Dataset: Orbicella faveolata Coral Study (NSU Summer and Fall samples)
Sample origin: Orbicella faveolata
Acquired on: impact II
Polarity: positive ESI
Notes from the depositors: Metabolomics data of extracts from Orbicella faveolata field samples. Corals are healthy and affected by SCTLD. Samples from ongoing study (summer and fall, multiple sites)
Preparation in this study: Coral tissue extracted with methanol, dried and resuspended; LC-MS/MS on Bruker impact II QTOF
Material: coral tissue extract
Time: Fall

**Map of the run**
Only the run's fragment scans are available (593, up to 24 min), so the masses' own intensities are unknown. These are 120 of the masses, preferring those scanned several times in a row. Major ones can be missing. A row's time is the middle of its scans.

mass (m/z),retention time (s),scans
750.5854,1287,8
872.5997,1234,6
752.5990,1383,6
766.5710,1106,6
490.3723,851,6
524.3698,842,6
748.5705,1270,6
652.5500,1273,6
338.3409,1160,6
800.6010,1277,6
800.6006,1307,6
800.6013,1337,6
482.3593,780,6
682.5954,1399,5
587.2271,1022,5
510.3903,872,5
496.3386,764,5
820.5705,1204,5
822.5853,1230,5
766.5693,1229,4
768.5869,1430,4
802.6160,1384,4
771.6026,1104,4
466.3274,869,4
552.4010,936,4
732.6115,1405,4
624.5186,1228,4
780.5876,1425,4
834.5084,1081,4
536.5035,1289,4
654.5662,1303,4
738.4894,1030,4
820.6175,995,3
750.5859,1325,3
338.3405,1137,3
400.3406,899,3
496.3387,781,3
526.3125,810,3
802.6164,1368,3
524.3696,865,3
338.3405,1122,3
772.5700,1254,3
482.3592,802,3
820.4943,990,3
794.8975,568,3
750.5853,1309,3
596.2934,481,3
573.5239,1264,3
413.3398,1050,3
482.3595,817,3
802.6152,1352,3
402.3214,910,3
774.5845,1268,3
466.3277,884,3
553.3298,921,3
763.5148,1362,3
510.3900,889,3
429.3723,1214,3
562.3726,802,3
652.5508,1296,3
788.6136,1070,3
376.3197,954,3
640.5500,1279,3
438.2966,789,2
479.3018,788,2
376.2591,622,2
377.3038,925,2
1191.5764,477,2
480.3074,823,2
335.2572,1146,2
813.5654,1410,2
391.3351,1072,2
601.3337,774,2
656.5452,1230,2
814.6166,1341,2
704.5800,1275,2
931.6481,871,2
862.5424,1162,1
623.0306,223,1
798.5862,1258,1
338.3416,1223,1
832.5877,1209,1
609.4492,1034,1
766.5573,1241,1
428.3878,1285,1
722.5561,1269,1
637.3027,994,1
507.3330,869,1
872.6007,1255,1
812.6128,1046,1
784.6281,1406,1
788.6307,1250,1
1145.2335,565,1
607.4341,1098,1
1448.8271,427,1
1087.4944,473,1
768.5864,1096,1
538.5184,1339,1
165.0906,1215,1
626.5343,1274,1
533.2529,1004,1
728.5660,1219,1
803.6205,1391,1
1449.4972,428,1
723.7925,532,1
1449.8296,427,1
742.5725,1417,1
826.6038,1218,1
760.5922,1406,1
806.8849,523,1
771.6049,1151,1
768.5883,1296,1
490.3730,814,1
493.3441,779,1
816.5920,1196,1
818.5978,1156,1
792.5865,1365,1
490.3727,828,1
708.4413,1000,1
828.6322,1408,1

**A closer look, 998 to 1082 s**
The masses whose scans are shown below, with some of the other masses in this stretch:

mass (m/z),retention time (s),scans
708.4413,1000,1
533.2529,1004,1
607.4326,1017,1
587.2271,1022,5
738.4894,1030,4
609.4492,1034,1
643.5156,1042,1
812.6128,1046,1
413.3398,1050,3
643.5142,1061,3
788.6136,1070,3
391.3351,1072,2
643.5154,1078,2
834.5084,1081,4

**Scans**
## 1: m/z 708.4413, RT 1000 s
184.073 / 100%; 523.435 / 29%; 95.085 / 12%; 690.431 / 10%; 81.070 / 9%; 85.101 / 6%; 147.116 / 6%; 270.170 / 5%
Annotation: Tentatively the lipid PS 29:1;O (C35H66NO11P, [M+H]+).
Assigned peaks: 690.431 C35H65NO10P+ loss of H2O | 523.435 C32H59O5+ loss of C3H8NO6P | 270.170 C14H24NO4+ | 147.116 C11H15+ | 95.085 C7H11+ | 85.101 C6H13+ | 81.070 C6H9+

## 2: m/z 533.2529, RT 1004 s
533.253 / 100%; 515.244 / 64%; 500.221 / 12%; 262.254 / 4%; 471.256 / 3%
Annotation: Likely formula C33H32N4O3 ([M+H]+, ion C33H33N4O3+). Class: Tetrapyrroles and derivatives. A better scan would help confirm this.
Assigned peaks: 533.253 C33H33N4O3+ precursor | 515.244 C33H31N4O2+ loss of H2O | 500.221 C32H28N4O2+•

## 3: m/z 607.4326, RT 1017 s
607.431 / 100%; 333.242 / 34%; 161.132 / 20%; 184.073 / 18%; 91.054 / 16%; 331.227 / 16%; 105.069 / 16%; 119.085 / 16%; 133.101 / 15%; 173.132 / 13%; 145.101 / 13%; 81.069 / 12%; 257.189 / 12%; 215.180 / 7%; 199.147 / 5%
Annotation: Small ions: 173.132 C13H17+, 161.132 C12H17+, 145.101 C11H13+, 133.101 C10H13+, 119.085 C9H11+, 105.069 C8H9+, 91.054 C7H7+, 81.069 C6H9+. Possible markers: 91.054 (benzyl or tropylium). Formula candidates: C39H59O5+, score 0.27.

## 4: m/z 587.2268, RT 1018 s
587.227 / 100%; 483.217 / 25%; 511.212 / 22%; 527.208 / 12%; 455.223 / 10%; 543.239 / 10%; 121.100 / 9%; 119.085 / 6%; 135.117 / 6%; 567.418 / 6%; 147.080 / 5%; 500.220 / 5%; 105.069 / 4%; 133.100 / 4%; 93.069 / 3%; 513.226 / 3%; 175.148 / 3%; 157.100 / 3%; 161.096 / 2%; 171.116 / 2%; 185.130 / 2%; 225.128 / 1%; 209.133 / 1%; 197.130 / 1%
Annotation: Ion formula probably C35H31N4O5+. A better scan would help confirm this.
Chance of each structure for C35H30N4O5 [M+H]+: 0.27 C=CC1=C(C)c2cc3[nH]c(c(C=CC(=O)O)c3C)c3c4nc(cc5[nH]c(cc1n2)c(C)c5C=C)C(C)=C4C(=O)C3C(=O)OC | 0.73 something else
Assigned peaks: 587.227 C35H31N4O5+ precursor | 543.239 C34H31N4O3+ loss of CO2 | 513.226 C33H29N4O2+ loss of C2H2O3 | 500.220 C34H30NO3+ loss of CHN3O2 | 175.148 C13H19+ | 171.116 C13H15+ | 161.096 C11H13O+ | 157.100 C12H13+ | 147.080 C10H11O+ | 135.117 C10H15+ | 133.100 C10H13+ | 121.100 C9H13+ | 119.085 C9H11+ | 105.069 C8H9+ | 93.069 C7H9+

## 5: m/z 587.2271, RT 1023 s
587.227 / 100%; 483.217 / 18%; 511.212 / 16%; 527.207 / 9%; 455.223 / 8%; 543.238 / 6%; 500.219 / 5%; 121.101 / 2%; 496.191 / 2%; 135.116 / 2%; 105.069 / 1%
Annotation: Ion formula probably C35H31N4O5+. A better scan would help confirm this.
Chance of each structure for C35H30N4O5 [M+H]+: 0.27 C=CC1=C(C)c2cc3[nH]c(c(C=CC(=O)O)c3C)c3c4nc(cc5[nH]c(cc1n2)c(C)c5C=C)C(C)=C4C(=O)C3C(=O)OC | 0.73 something else
Assigned peaks: 587.227 C35H31N4O5+ precursor | 543.238 C34H31N4O3+ loss of CO2 | 511.212 C33H27N4O2+ loss of C2H4O3 | 500.219 C34H30NO3+ loss of CHN3O2 | 496.191 C34H26NO3+ loss of CH5N3O2 | 135.116 C10H15+ | 121.101 C9H13+ | 105.069 C8H9+

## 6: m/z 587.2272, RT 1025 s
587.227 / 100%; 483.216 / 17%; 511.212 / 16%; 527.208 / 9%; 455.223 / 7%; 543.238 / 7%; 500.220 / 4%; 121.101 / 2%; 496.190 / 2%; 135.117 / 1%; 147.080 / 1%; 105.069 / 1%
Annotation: Ion formula probably C35H31N4O5+. A better scan would help confirm this.
Chance of each structure for C35H30N4O5 [M+H]+: 0.27 C=CC1=C(C)c2cc3[nH]c(c(C=CC(=O)O)c3C)c3c4nc(cc5[nH]c(cc1n2)c(C)c5C=C)C(C)=C4C(=O)C3C(=O)OC | 0.73 something else
Assigned peaks: 587.227 C35H31N4O5+ precursor | 543.238 C34H31N4O3+ loss of CO2 | 511.212 C33H27N4O2+ loss of C2H4O3 | 500.220 C34H30NO3+ loss of CHN3O2 | 496.190 C34H26NO3+ loss of CH5N3O2 | 147.080 C10H11O+ | 135.117 C10H15+ | 121.101 C9H13+ | 105.069 C8H9+

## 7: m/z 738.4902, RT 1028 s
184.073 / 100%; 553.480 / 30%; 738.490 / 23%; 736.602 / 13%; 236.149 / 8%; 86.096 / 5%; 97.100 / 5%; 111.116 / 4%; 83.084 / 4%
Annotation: Formula candidates: C37H73NO11P+, score 0.40.

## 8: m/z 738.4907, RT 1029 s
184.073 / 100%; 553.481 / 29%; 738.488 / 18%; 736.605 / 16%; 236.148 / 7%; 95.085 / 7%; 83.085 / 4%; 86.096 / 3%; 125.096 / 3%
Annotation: Small ions: 95.085 C7H11+. Formula candidates: C44H68NO8+, score 0.20.

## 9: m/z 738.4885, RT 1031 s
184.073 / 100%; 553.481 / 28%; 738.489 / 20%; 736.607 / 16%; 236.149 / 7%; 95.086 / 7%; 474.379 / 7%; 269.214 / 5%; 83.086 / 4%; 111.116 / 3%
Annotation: Small ions: 95.086 C7H11+. Formula candidates: C37H73NO11P+, score 0.33.

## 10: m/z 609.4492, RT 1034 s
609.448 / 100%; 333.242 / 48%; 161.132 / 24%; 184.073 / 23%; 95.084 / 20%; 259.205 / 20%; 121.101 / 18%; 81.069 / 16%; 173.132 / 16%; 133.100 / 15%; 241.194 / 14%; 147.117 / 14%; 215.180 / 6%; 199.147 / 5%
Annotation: Small ions: 173.132 C13H17+, 161.132 C12H17+, 147.117 C11H15+, 133.100 C10H13+, 121.101 C9H13+, 81.069 C6H9+.

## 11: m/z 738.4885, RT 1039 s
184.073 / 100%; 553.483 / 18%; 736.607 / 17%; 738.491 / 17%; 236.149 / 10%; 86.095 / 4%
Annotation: Formula candidates: C37H73NO11P+, score 0.21.

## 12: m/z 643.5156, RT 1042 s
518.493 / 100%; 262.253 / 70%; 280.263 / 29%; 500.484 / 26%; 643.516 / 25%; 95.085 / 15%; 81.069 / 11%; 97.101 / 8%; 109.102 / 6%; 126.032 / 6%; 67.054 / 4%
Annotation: Likely formula C36H71N2O5P ([M+H]+, ion C36H72N2O5P+).
Chance of each structure for C36H71N2O5P [M+H]+: 0.57 CCCCCCCCCC=CCCC=CC(O)C(COP(=O)(O)CCN)NC(=O)CCCCCCCCCCCCCCC | 0.43 something else
Assigned peaks: 643.516 C36H72N2O5P+ precursor | 518.493 C34H64NO2+ loss of C2H8NO3P | 280.263 C18H34NO+ | 262.253 C18H32N+ | 126.032 C2H9NO3P+ | 109.102 C8H13+ | 97.101 C7H13+ | 95.085 C7H11+ | 81.069 C6H9+

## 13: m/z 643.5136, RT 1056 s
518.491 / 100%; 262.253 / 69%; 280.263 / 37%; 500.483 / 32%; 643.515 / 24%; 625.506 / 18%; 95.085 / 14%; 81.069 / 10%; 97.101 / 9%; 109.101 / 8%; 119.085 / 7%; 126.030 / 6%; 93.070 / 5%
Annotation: Likely formula C36H71N2O5P ([M+H]+, ion C36H72N2O5P+).
Chance of each structure for C36H71N2O5P [M+H]+: 0.57 CCCCCCCCCC=CCCC=CC(O)C(COP(=O)(O)CCN)NC(=O)CCCCCCCCCCCCCCC | 0.43 something else
Assigned peaks: 643.515 C36H72N2O5P+ precursor | 625.506 C36H70N2O4P+ loss of H2O | 518.491 C34H64NO2+ loss of C2H8NO3P | 500.483 C34H62NO+ | 280.263 C18H34NO+ | 262.253 C18H32N+ | 126.030 C2H9NO3P+ | 119.085 C9H11+ | 109.101 C8H13+ | 97.101 C7H13+ | 95.085 C7H11+ | 93.070 C7H9+ | 81.069 C6H9+

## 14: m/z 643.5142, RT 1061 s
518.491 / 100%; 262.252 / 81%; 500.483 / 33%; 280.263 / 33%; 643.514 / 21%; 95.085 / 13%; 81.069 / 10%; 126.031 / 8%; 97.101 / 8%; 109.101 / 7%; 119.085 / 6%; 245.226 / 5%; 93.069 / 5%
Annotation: Likely formula C36H71N2O5P ([M+H]+, ion C36H72N2O5P+).
Chance of each structure for C36H71N2O5P [M+H]+: 0.57 CCCCCCCCCC=CCCC=CC(O)C(COP(=O)(O)CCN)NC(=O)CCCCCCCCCCCCCCC | 0.43 something else
Assigned peaks: 643.514 C36H72N2O5P+ precursor | 518.491 C34H64NO2+ loss of C2H8NO3P | 500.483 C34H62NO+ | 280.263 C18H34NO+ | 262.252 C18H32N+ | 245.226 C18H29+ | 126.031 C2H9NO3P+ | 119.085 C9H11+ | 109.101 C8H13+ | 97.101 C7H13+ | 95.085 C7H11+ | 93.069 C7H9+ | 81.069 C6H9+

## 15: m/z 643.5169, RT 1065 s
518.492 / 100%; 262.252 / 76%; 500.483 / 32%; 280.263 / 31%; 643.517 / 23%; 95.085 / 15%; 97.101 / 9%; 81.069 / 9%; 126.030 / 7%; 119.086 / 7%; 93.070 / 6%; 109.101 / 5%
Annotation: Likely formula C36H71N2O5P ([M+H]+, ion C36H72N2O5P+).
Chance of each structure for C36H71N2O5P [M+H]+: 0.57 CCCCCCCCCC=CCCC=CC(O)C(COP(=O)(O)CCN)NC(=O)CCCCCCCCCCCCCCC | 0.43 something else
Assigned peaks: 643.517 C36H72N2O5P+ precursor | 518.492 C34H64NO2+ loss of C2H8NO3P | 280.263 C18H34NO+ | 262.252 C18H32N+ | 126.030 C2H9NO3P+ | 119.086 C9H11+ | 109.101 C8H13+ | 97.101 C7H13+ | 95.085 C7H11+ | 93.070 C7H9+ | 81.069 C6H9+

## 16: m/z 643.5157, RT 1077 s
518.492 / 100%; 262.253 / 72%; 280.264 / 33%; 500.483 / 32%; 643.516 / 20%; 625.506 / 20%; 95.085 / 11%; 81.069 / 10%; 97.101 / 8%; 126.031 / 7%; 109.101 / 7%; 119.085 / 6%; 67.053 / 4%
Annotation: Likely formula C36H71N2O5P ([M+H]+, ion C36H72N2O5P+).
Chance of each structure for C36H71N2O5P [M+H]+: 0.57 CCCCCCCCCC=CCCC=CC(O)C(COP(=O)(O)CCN)NC(=O)CCCCCCCCCCCCCCC | 0.43 something else
Assigned peaks: 643.516 C36H72N2O5P+ precursor | 625.506 C36H70N2O4P+ loss of H2O | 518.492 C34H64NO2+ loss of C2H8NO3P | 500.483 C34H62NO+ | 262.253 C18H32N+ | 126.031 C2H9NO3P+ | 119.085 C9H11+ | 109.101 C8H13+ | 97.101 C7H13+ | 95.085 C7H11+ | 81.069 C6H9+ | 67.053 C5H7+

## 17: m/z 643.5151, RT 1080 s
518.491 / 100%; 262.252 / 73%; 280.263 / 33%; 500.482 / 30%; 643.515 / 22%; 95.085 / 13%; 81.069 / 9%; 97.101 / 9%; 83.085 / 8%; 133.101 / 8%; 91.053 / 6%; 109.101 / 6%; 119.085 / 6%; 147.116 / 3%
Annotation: Likely formula C36H71N2O5P ([M+H]+, ion C36H72N2O5P+).
Chance of each structure for C36H71N2O5P [M+H]+: 0.57 CCCCCCCCCC=CCCC=CC(O)C(COP(=O)(O)CCN)NC(=O)CCCCCCCCCCCCCCC | 0.43 something else
Assigned peaks: 643.515 C36H72N2O5P+ precursor | 518.491 C34H64NO2+ loss of C2H8NO3P | 500.482 C34H62NO+ | 280.263 C18H34NO+ | 262.252 C18H32N+ | 133.101 C10H13+ | 119.085 C9H11+ | 109.101 C8H13+ | 97.101 C7H13+ | 95.085 C7H11+ | 91.053 C7H7+ | 83.085 C6H11+ | 81.069 C6H9+

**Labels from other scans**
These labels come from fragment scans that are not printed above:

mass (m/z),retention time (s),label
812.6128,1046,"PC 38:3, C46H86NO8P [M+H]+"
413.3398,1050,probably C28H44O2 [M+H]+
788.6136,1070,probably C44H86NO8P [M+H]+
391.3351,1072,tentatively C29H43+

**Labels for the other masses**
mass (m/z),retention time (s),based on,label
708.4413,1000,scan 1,"tentatively PS 29:1;O, C35H66NO11P [M+H]+"
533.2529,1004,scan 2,probably C33H32N4O3 [M+H]+
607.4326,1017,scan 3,no label
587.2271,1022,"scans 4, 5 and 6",tentatively C35H31N4O5+
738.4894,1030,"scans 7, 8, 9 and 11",no label
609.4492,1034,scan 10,no label
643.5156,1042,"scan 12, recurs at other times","probably C36H71N2O5P [M+H]+ (perhaps background, or a peak's tail)"
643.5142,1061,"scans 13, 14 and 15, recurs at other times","probably C36H71N2O5P [M+H]+ (perhaps background, or a peak's tail)"
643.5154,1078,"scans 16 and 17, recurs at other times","probably C36H71N2O5P [M+H]+ (perhaps background, or a peak's tail)"
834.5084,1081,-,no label